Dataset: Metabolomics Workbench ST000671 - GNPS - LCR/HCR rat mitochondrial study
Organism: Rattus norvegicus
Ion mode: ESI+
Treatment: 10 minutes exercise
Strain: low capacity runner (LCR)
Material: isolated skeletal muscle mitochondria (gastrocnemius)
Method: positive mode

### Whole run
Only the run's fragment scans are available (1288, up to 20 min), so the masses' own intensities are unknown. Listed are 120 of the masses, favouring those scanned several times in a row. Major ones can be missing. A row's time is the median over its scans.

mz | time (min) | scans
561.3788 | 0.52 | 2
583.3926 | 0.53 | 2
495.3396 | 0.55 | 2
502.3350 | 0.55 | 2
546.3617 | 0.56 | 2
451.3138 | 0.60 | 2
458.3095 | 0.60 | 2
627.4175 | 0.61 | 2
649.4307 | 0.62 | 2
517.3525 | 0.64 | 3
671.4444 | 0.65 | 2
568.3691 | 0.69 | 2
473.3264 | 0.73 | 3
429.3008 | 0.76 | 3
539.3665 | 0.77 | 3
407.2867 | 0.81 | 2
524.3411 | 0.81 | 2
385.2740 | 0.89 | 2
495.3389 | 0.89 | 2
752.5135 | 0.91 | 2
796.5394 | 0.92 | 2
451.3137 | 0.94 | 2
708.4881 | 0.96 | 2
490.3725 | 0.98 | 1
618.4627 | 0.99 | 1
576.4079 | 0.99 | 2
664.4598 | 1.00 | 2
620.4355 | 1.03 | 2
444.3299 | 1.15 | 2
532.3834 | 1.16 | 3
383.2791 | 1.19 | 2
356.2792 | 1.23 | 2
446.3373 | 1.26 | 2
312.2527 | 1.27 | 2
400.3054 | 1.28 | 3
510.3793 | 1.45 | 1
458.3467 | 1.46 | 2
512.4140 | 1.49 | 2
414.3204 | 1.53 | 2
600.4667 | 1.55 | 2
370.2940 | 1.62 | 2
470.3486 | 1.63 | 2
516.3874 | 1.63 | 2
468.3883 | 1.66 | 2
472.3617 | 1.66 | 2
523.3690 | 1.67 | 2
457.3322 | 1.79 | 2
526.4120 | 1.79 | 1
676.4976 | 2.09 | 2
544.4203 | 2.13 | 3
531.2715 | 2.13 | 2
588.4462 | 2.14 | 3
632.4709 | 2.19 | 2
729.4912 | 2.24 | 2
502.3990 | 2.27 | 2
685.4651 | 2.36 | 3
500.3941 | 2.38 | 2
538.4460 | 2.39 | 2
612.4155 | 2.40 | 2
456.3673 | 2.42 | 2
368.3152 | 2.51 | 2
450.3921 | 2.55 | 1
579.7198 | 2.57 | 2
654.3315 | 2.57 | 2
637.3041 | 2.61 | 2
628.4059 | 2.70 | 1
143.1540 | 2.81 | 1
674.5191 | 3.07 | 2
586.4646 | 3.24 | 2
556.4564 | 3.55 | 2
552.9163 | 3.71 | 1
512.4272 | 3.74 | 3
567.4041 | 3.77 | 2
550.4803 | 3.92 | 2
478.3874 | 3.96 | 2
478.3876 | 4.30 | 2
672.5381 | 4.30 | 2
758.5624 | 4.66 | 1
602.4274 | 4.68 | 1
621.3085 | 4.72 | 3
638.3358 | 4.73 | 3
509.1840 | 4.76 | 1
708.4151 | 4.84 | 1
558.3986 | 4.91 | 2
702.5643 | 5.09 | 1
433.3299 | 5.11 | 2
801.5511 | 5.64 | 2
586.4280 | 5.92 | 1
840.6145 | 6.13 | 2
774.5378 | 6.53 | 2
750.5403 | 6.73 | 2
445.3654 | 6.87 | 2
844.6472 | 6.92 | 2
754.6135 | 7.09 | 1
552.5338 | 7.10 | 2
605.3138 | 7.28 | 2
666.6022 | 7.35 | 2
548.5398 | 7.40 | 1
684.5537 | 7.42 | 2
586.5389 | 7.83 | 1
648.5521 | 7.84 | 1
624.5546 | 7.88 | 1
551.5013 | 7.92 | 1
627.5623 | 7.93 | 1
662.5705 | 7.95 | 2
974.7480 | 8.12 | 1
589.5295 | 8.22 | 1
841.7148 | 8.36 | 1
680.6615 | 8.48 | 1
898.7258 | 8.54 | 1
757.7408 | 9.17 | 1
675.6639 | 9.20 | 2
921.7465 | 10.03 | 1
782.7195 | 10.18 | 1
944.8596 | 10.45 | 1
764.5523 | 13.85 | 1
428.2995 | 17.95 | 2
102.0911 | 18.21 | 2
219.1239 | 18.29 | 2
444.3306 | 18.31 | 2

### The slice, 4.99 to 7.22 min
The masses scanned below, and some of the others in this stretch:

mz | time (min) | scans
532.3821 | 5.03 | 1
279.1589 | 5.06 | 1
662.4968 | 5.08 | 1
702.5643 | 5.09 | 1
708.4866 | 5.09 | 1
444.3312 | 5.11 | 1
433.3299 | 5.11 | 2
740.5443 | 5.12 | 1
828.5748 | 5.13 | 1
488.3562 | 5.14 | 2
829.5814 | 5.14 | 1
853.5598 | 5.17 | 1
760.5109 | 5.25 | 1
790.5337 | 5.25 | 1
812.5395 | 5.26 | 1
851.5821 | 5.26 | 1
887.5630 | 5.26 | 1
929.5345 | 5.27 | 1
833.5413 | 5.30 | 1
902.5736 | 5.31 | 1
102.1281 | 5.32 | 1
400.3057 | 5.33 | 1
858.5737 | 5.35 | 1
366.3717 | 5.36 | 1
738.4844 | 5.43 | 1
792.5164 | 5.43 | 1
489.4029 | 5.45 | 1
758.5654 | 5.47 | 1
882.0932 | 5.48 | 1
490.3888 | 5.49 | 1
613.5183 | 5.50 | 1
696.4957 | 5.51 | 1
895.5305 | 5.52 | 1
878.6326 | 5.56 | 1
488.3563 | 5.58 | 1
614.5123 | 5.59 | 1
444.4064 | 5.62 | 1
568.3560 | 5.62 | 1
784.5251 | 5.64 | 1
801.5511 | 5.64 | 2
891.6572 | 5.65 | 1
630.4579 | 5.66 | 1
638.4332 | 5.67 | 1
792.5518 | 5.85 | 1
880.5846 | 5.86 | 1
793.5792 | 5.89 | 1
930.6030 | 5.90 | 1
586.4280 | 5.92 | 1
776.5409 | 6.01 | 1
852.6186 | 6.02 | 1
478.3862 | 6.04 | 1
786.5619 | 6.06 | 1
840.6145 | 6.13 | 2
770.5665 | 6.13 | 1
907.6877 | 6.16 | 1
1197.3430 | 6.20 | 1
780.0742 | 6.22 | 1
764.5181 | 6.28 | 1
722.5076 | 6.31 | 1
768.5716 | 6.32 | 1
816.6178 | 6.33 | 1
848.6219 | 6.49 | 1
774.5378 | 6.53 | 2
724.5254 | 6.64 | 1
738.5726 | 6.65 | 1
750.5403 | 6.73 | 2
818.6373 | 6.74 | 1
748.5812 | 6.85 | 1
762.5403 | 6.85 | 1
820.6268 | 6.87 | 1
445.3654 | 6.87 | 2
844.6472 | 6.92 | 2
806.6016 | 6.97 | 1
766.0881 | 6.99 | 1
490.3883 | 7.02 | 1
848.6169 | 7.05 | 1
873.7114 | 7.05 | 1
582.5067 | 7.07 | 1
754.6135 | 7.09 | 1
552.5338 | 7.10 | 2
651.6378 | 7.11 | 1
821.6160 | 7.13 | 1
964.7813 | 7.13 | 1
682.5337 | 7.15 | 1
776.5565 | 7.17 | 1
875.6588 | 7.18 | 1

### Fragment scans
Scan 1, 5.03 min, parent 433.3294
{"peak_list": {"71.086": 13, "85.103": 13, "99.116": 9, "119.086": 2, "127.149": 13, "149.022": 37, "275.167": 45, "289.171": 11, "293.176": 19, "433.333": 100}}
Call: Composition C27H45O4+; not identified further.
Peak assignments:
m/z 71.086 C5H11+
m/z 119.086 C9H11+
m/z 127.149 C9H19+
m/z 149.022 C8H5O3+
m/z 293.176 C17H25O4+
m/z 433.333 C27H45O4+ (precursor)

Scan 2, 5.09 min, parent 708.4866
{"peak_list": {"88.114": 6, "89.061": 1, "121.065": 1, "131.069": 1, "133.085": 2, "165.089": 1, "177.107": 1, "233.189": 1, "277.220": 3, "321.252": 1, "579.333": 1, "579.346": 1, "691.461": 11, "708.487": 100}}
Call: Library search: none. No confident formula. Losses from the precursor: NH3 to 691.461. Small ions: 89.061 C4H9O2+.

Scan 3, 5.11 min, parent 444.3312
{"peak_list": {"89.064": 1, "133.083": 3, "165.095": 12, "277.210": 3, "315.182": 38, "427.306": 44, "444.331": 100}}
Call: Tentatively CC(C)(C)CC(C)(C)c1ccc(OCCOCCOCCOCCOCCO)cc1 or a related isomer (C24H42O6, [M+NH4]+). Class: Benzene and substituted derivatives.
Peak assignments:
m/z 315.182 C16H27O6+
m/z 427.306 C24H43O6+
m/z 444.331 C24H46NO6+ (precursor)
Candidates for C24H42O6 [M+NH4]+, with the chance of each:
CC(C)(C)CC(C)(C)c1ccc(OCCOCCOCCOCCOCCO)cc1: 0.45
not listed: 0.55

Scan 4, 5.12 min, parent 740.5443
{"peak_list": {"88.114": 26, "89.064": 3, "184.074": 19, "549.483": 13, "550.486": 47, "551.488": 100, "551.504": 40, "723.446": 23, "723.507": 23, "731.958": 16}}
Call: Precursor ion composition C38H79NO10P+; no structure assigned.
Peak assignments:
m/z 184.074 C5H15NO4P+
m/z 551.504 C35H67O4+

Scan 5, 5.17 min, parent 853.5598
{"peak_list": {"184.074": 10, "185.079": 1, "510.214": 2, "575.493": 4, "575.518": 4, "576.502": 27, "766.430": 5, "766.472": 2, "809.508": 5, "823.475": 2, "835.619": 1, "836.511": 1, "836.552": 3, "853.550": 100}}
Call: Best ion formula, uncertain: C43H83NO13P+. The selected precursor is its M+1 isotope peak.

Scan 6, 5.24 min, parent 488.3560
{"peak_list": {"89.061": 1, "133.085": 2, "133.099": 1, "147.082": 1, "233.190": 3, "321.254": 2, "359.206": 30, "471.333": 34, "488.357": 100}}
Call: Tentatively CC(C)(C)CC(C)(C)c1ccc(OCCOCCOCCOCCOCCOCCO)cc1 or a related isomer (C26H46O7, [M+NH4]+). Class: Benzene and substituted derivatives.
Peak assignments:
m/z 233.190 C16H25O+
m/z 359.206 C18H31O7+
m/z 471.333 C26H47O7+
m/z 488.357 C26H50NO7+ (precursor)
Candidates for C26H46O7 [M+NH4]+, with the chance of each:
CC(C)(C)CC(C)(C)c1ccc(OCCOCCOCCOCCOCCOCCO)cc1: 0.44
not listed: 0.56

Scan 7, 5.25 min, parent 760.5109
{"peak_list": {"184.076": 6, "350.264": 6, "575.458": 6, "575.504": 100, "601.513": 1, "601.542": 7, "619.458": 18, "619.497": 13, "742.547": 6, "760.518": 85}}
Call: Composition C40H75NO10P+; not identified further.
Peak assignments:
m/z 184.076 C12H10NO+
m/z 575.458 C36H64O3P+
m/z 575.504 C37H67O4+
m/z 601.542 C36H73O6+
m/z 619.458 C37H63O7+
m/z 619.497 C38H67O6+
m/z 760.518 C40H75NO10P+ (precursor)

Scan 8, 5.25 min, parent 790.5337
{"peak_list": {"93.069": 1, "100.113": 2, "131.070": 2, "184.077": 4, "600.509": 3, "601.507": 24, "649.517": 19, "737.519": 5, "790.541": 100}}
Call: Best ion formula, uncertain: C45H77NO8P+.

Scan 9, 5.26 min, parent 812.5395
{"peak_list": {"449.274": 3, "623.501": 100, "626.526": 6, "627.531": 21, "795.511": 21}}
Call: phosphatidylglycerol (or its isomer BMP); PG 38:6; C44H75O10P; [M+NH4]+.
Peak assignments:
m/z 626.526 C37H73NO4P+
m/z 627.531 C41H71O4+

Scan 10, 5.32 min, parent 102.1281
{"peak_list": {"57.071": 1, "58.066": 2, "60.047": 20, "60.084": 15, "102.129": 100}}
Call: Best ion formula, uncertain: C6H16N+.

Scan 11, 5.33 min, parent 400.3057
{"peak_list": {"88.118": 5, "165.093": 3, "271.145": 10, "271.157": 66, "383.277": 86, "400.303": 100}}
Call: Best ion formula, uncertain: C22H42NO5+. The call may need more than this one scan.

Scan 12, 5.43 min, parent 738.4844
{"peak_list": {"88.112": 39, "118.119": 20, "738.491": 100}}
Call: Best ion formula, uncertain: C41H71NO8P+. The selected precursor is its M+2 isotope peak.

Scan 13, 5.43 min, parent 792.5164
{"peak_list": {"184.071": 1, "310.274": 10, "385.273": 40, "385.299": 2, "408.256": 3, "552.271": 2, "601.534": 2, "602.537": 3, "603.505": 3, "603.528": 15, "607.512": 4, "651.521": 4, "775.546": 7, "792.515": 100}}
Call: A weak lead: PS O-38:7, C44H74NO9P, [M+H]+. This scan alone may not settle the call.
Peak assignments:
m/z 310.274 C19H36NO2+
m/z 408.256 C26H34NO3+
m/z 552.271 C28H43NO8P+
m/z 601.534 C43H69O+
m/z 792.515 C44H75NO9P+ (precursor)

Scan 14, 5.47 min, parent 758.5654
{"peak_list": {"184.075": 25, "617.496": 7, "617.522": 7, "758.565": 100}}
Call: Lipid PC 34:2 (C42H80NO8P, [M+H]+); chains and positions are not fixed.
Peak assignments:
m/z 184.075 C12H10NO+
m/z 758.565 C42H81NO8P+ (precursor)

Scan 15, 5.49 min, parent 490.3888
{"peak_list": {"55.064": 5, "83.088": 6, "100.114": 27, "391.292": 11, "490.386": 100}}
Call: Best ion formula, uncertain: C30H52NO4+. This scan alone may not settle the call.

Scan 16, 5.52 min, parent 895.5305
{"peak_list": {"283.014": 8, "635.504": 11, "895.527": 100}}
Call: Likely the lipid PI 37:4 (C46H81O13P, [M+Na]+). This ion alone may not settle the call.

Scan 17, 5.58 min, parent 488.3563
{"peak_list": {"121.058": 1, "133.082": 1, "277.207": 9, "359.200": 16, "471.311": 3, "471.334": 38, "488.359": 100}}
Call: [M+NH4]+ of C26H46O7; best candidate, uncertain: CC(C)(C)CC(C)(C)c1ccc(OCCOCCOCCOCCOCCOCCO)cc1. This scan alone may not settle the call.
Peak assignments:
m/z 471.334 C26H47O7+
m/z 488.359 C26H50NO7+ (precursor)
Candidates for C26H46O7 [M+NH4]+, with the chance of each:
CC(C)(C)CC(C)(C)c1ccc(OCCOCCOCCOCCOCCOCCO)cc1: 0.70
not listed: 0.30

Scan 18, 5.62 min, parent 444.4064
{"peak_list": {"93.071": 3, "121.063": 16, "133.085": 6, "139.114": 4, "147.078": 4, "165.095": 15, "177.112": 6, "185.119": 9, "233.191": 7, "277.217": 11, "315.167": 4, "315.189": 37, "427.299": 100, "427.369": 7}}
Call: Best ion formula, uncertain: C26H54NO4+. This scan alone may not settle the call. Some main peaks are unassigned, so the spectrum may be mixed.

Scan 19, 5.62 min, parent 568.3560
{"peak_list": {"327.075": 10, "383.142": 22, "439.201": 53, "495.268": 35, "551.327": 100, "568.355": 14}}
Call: Likely formula C34H47O4P ([M+NH4]+, ion C34H51NO4P+).
Peak assignments:
m/z 383.142 C22H24O4P+
m/z 439.201 C26H32O4P+
m/z 495.268 C30H40O4P+
m/z 551.327 C34H48O4P+
m/z 568.355 C34H51NO4P+ (precursor)
Candidates for C34H47O4P [M+NH4]+, with the chance of each:
bis(2,4-ditert-butylphenyl) phenyl phosphate, CC(C)(C)c1ccc(OP(=O)(Oc2ccccc2)Oc2ccc(C(C)(C)C)cc2C(C)(C)C)c(C(C)(C)C)c1: 0.22
CC(C)(C)c1ccc(OP(=O)(Oc2ccc(C(C)(C)C)cc2)Oc2ccc(C(C)(C)C)cc2C(C)(C)C)cc1 (in silico): 0.12
not listed: 0.66

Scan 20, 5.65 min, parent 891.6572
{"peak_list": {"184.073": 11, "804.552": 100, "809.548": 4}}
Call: Likely the lipid PE 46:7 (C51H88NO8P, [M+NH4]+).
Peak assignments:
m/z 184.073 C5H15NO4P+
m/z 804.552 C46H79NO8P+

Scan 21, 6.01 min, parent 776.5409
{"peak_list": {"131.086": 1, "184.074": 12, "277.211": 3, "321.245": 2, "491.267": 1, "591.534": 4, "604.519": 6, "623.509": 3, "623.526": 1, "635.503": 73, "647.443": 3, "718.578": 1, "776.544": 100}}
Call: Likely the lipid PS 35:1 (C41H78NO10P, [M+H]+).
Peak assignments:
m/z 184.074 C5H15NO4P+
m/z 591.534 C38H71O4+
m/z 635.503 C35H72O7P+
m/z 776.544 C41H79NO10P+ (precursor)

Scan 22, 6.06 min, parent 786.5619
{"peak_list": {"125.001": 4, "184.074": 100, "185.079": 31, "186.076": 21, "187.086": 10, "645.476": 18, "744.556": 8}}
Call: Best ion formula, uncertain: C43H81NO9P+.
Peak assignments:
m/z 184.074 C5H15NO4P+
m/z 744.556 C41H79NO8P+

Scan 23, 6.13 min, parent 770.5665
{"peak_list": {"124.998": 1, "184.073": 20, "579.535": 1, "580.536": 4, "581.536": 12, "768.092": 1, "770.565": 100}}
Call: Precursor ion composition C43H81NO8P+; no structure assigned.
Peak assignments:
m/z 184.073 C5H15NO4P+
m/z 579.535 C37H71O4+
m/z 770.565 C43H81NO8P+ (precursor)

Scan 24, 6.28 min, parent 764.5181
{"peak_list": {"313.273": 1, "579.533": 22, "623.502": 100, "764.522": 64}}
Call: Composition C43H75NO8P+; not identified further.

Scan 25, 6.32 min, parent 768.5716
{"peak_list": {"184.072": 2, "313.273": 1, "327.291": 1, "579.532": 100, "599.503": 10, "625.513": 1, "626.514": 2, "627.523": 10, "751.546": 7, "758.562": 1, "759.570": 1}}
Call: [M+NH4]+ of PG 34:0, C40H79O10P (rule-based lipid annotation).
Peak assignments:
m/z 579.532 C37H71O4+
m/z 599.503 C39H67O4+
m/z 627.523 C37H71O7+
m/z 751.546 C40H80O10P+

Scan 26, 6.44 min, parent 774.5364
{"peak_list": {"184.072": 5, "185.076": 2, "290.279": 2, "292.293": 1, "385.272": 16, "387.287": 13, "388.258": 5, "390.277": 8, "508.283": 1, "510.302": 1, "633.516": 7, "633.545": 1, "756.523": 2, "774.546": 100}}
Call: Composition C45H77NO7P+; not identified further.
Peak assignments:
m/z 184.072 C5H15NO4P+
m/z 508.283 C27H43NO6P+
m/z 774.546 C45H77NO7P+ (precursor)

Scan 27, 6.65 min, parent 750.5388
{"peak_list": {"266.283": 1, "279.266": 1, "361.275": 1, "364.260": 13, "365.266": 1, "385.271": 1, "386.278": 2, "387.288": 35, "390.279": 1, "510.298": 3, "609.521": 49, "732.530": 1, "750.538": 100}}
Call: [M+H]+ of C43H76NO7P. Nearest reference: PE O-38:6; the fit is partial.
Peak assignments:
m/z 266.283 C18H36N+
m/z 361.275 C23H37O3+
m/z 364.260 C18H39NO4P+
m/z 387.288 C25H39O3+
m/z 750.538 C43H77NO7P+ (precursor)

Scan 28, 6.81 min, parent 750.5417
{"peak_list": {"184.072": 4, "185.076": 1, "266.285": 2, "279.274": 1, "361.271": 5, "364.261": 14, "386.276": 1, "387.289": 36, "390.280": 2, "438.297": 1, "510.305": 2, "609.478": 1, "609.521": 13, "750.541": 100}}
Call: Composition C43H77NO7P+; not identified further.
Peak assignments:
m/z 266.285 C18H36N+
m/z 361.271 C23H37O3+
m/z 364.261 C18H39NO4P+
m/z 387.289 C25H39O3+
m/z 390.280 C27H36NO+
m/z 750.541 C43H77NO7P+ (precursor)

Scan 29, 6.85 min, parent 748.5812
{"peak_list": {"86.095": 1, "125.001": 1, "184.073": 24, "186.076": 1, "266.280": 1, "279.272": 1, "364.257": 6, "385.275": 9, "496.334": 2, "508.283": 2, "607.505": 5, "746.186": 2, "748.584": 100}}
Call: Level 3: PC 33:0 | C41H82NO8P | [M+H]+.
Peak assignments:
m/z 125.001 C2H6O4P+
m/z 184.073 C5H15NO4P+
m/z 385.275 C25H37O3+
m/z 607.505 C34H72O6P+
m/z 748.584 C41H83NO8P+ (precursor)

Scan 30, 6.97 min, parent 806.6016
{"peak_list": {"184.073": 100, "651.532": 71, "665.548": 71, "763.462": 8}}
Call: Best ion formula, uncertain: C47H85NO7P+.
Peak assignments:
m/z 184.073 C5H15NO4P+

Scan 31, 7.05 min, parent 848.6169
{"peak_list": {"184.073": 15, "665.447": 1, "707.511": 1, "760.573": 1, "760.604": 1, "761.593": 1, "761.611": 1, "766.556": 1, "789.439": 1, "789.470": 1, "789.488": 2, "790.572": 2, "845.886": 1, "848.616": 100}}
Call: Best ion formula, uncertain: C49H87NO8P+.
Peak assignments:
m/z 184.073 C5H15NO4P+
m/z 766.556 C47H77NO5P+
m/z 790.572 C46H81NO7P+
m/z 848.616 C49H87NO8P+ (precursor)

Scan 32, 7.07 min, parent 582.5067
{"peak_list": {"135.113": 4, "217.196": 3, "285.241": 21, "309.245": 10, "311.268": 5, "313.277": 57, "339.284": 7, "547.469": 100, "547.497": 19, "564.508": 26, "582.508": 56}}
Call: Composition C35H68NO5+; not identified further. Class: Glycerolipids.
Peak assignments:
m/z 309.245 C22H31N+•
m/z 313.277 C22H35N+•
m/z 547.469 C35H63O4+
m/z 547.497 C35H65NO3+•
m/z 582.508 C35H68NO5+ (precursor)

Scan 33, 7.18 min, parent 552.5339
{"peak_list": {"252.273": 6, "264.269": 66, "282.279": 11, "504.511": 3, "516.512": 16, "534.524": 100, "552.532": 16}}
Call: Level 3: Cer 18:1;O2/17:0 | C35H69NO3 | [M+H]+.
Peak assignments:
m/z 264.269 C18H34N+
m/z 282.279 C18H36NO+
m/z 516.512 C35H66NO+
m/z 534.524 C35H68NO2+
m/z 552.532 C35H70NO3+ (precursor)

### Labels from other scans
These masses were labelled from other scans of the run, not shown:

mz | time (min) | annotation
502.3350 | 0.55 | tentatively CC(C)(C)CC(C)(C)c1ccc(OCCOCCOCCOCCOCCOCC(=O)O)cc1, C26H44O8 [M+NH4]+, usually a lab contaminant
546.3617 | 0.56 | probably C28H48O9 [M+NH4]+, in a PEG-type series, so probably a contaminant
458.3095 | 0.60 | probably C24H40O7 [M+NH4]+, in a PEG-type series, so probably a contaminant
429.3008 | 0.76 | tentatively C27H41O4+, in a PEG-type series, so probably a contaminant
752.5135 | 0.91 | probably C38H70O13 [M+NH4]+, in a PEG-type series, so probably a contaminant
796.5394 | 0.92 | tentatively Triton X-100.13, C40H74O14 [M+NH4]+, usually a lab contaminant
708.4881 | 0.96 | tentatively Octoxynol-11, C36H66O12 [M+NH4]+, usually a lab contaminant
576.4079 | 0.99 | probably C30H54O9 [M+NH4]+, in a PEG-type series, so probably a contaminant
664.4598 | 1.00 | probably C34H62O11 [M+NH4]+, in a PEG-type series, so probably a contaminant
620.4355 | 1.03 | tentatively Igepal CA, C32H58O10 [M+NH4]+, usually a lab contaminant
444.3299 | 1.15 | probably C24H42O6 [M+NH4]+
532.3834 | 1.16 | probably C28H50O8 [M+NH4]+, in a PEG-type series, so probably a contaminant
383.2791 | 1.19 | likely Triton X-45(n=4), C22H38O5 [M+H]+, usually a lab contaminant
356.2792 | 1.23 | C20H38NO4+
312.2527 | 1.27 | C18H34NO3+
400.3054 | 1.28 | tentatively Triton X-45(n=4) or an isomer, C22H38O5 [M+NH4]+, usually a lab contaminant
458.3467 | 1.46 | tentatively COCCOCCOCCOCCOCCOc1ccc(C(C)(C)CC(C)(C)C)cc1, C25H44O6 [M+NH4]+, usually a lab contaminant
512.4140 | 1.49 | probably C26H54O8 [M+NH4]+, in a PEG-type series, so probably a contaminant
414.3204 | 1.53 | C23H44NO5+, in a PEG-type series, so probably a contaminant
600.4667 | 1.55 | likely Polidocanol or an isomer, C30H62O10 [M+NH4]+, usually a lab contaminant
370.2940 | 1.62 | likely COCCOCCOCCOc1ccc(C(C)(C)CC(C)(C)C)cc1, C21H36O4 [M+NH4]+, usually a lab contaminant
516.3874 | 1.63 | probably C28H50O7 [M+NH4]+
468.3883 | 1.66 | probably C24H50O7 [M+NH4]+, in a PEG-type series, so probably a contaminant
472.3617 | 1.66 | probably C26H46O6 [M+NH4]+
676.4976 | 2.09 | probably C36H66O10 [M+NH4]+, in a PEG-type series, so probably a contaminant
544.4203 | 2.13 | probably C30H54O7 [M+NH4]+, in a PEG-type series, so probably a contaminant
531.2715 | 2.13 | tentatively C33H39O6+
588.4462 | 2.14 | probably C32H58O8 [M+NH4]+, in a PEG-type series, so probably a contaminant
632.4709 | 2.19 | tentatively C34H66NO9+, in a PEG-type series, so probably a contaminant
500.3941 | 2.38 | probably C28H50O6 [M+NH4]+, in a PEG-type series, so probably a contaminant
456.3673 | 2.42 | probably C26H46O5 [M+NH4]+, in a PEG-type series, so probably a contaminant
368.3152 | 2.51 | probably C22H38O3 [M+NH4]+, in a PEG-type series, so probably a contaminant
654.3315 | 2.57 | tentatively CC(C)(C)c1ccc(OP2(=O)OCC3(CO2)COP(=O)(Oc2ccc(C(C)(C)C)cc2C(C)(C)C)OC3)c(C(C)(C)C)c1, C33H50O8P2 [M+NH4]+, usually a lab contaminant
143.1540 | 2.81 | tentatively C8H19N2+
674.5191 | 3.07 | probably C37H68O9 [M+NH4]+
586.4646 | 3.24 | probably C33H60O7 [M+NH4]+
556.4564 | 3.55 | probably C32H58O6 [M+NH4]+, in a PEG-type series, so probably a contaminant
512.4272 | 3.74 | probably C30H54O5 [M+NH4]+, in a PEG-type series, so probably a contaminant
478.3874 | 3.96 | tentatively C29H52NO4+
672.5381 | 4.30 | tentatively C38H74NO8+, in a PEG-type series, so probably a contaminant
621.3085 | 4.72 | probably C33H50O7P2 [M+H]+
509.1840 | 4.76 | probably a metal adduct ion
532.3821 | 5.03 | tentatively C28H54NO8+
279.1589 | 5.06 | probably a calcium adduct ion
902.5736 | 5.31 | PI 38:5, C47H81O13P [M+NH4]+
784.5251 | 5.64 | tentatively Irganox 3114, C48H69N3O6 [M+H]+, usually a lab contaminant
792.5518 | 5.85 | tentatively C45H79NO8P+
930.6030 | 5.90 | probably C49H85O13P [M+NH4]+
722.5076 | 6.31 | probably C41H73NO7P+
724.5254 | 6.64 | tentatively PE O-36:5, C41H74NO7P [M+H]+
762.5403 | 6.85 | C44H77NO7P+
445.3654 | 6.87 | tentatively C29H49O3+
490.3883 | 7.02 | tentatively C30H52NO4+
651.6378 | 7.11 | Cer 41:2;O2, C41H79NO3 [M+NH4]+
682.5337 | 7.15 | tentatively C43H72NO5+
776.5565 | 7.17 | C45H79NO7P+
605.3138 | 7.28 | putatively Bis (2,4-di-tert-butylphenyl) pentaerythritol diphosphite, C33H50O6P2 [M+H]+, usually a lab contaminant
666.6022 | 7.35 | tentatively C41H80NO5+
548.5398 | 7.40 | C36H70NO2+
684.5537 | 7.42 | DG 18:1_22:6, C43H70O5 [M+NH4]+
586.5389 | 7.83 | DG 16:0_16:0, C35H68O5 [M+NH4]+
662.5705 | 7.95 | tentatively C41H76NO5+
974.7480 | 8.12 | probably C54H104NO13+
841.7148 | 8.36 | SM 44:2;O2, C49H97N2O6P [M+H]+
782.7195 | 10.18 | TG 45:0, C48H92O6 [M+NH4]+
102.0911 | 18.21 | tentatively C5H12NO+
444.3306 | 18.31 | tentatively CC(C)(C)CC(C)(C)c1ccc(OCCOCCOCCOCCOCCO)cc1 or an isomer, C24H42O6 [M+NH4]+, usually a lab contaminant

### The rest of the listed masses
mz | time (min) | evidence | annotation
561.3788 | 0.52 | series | likely a PEG-type polymer or detergent, one of a series with steps of C2H4O
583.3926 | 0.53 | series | likely a PEG-type polymer or detergent, one of a series with steps of C2H4O
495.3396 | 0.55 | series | likely a PEG-type polymer or detergent, one of a series with steps of C2H4O
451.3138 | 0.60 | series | likely a PEG-type polymer or detergent, one of a series with steps of C2H4O
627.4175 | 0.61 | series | likely a PEG-type polymer or detergent, one of a series with steps of C2H4O
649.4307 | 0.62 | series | likely a PEG-type polymer or detergent, one of a series with steps of C2H4O
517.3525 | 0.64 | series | likely a PEG-type polymer or detergent, one of a series with steps of C2H4O
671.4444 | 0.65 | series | likely a PEG-type polymer or detergent, one of a series with steps of C2H4O
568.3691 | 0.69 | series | likely a PEG-type polymer or detergent, one of a series with steps of C2H4O
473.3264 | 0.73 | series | likely a PEG-type polymer or detergent, one of a series with steps of C2H4O
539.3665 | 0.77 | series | likely a PEG-type polymer or detergent, one of a series with steps of C2H4O
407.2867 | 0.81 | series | likely a PEG-type polymer or detergent, one of a series with steps of C2H4O
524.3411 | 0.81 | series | likely a PEG-type polymer or detergent, one of a series with steps of C2H4O
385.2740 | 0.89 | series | likely a PEG-type polymer or detergent, one of a series with steps of C2H4O
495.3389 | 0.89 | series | likely a PEG-type polymer or detergent, one of a series with steps of C2H4O
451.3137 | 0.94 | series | likely a PEG-type polymer or detergent, one of a series with steps of C2H4O
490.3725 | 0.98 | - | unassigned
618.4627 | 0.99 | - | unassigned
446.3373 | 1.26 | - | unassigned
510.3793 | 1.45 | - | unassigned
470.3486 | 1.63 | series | likely a PEG-type polymer or detergent, one of a series with steps of C2H4O
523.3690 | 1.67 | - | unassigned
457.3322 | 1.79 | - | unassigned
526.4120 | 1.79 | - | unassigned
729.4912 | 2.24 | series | likely a PEG-type polymer or detergent, one of a series with steps of C2H4O
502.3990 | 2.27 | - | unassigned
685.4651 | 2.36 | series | likely a PEG-type polymer or detergent, one of a series with steps of C2H4O
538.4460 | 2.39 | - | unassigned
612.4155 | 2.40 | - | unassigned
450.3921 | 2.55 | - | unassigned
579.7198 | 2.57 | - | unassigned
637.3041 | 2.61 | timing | probably [M+H]+ of the molecule that gives 654.3315 (C33H50O8P2), usually a lab contaminant
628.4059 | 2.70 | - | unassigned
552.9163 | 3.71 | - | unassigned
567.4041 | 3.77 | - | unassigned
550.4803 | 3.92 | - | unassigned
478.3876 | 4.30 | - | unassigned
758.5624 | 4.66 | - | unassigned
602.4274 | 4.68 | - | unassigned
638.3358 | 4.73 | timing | probably [M+NH4]+ of the molecule that gives 621.3085 (C33H50O7P2)
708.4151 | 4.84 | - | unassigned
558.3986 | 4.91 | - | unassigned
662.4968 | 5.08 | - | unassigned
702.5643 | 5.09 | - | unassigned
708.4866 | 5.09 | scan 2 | unassigned
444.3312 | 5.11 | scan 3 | tentatively CC(C)(C)CC(C)(C)c1ccc(OCCOCCOCCOCCOCCO)cc1 or an isomer, C24H42O6 [M+NH4]+, usually a lab contaminant
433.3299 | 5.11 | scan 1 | C27H45O4+
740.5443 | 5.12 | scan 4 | C38H79NO10P+
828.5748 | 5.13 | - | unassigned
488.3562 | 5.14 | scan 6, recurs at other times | tentatively CC(C)(C)CC(C)(C)c1ccc(OCCOCCOCCOCCOCCOCCO)cc1 or an isomer, C26H46O7 [M+NH4]+, usually a lab contaminant (perhaps background, or a peak's tail)
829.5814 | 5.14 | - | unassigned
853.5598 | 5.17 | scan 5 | perhaps an isotope peak of C43H83NO13P+
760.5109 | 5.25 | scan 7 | C40H75NO10P+
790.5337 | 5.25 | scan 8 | tentatively C45H77NO8P+
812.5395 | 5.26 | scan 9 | PG 38:6 or its isomer BMP, C44H75O10P [M+NH4]+
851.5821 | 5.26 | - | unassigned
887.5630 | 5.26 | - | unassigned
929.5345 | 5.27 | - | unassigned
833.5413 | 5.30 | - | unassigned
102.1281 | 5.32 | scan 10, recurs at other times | tentatively C6H16N+ (perhaps background, or a peak's tail)
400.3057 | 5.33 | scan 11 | tentatively C22H42NO5+
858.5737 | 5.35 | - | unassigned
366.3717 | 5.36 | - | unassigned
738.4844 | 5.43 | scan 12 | perhaps an isotope peak of C41H71NO8P+
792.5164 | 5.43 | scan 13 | tentatively PS O-38:7, C44H74NO9P [M+H]+
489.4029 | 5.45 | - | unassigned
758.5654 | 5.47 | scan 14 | PC 34:2, C42H80NO8P [M+H]+
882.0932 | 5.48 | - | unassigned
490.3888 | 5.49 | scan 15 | tentatively C30H52NO4+
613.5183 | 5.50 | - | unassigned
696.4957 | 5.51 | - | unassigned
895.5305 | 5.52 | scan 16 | likely PI 37:4, C46H81O13P [M+Na]+
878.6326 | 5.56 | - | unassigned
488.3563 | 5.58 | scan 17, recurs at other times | tentatively CC(C)(C)CC(C)(C)c1ccc(OCCOCCOCCOCCOCCOCCO)cc1, C26H46O7 [M+NH4]+, usually a lab contaminant (perhaps background, or a peak's tail)
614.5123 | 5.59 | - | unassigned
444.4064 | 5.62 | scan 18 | tentatively C26H54NO4+ (the spectrum may be mixed)
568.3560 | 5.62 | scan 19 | probably C34H47O4P [M+NH4]+
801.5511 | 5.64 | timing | probably [M+NH4]+ of the molecule that gives 784.5251 (tentatively Irganox 3114), usually a lab contaminant
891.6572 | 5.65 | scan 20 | likely PE 46:7, C51H88NO8P [M+NH4]+
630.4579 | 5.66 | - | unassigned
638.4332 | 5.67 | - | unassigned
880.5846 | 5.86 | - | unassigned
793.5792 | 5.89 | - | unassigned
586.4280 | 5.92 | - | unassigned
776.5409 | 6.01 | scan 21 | likely PS 35:1, C41H78NO10P [M+H]+
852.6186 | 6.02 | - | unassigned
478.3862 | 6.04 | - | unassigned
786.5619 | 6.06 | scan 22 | tentatively C43H81NO9P+
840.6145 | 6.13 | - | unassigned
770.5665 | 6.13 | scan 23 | C43H81NO8P+
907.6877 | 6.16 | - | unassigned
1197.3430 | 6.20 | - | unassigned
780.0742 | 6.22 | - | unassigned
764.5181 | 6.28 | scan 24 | probably C43H75NO8P+
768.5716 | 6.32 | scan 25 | PG 34:0 or its isomer BMP, C40H79O10P [M+NH4]+
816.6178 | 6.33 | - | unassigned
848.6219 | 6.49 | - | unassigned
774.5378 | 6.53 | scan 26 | C45H77NO7P+
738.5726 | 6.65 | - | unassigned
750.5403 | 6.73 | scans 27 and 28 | tentatively PE O-38:6 or an isomer, C43H76NO7P [M+H]+
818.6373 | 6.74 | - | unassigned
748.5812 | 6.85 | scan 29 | PC 33:0, C41H82NO8P [M+H]+
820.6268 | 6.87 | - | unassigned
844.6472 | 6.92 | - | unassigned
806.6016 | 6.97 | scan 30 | tentatively C47H85NO7P+
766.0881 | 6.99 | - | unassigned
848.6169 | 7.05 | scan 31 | tentatively C49H87NO8P+
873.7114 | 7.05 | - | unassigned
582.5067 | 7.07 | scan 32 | C35H68NO5+
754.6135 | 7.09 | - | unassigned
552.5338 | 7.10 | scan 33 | Cer 18:1;O2/17:0, C35H69NO3 [M+H]+
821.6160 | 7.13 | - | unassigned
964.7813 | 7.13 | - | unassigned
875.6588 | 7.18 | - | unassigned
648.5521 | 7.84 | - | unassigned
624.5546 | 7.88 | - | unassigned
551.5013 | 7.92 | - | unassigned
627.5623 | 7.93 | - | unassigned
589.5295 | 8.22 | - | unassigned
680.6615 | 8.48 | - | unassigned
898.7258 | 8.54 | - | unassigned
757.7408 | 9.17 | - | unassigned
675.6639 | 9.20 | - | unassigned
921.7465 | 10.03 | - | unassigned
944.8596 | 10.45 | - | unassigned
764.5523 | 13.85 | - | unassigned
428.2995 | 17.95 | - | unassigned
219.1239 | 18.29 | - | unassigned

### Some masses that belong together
- At 2.57 min, 2 masses probably come from one molecule, tentatively CC(C)(C)c1ccc(OP2(=O)OCC3(CO2)COP(=O)(Oc2ccc(C(C)(C)C)cc2C(C)(C)C)OC3)c(C(C)(C)C)c1 (C33H50O8P2), usually a lab contaminant: 654.3315 [M+NH4]+ and 637.3041 [M+H]+.
- At 4.72 min, 2 masses probably come from one molecule, C33H50O7P2: 621.3085 [M+H]+ and 638.3358 [M+NH4]+.
- At 5.64 min, 2 masses probably come from one molecule, tentatively Irganox 3114 (C48H69N3O6), usually a lab contaminant: 784.5251 [M+H]+ and 801.5511 [M+NH4]+.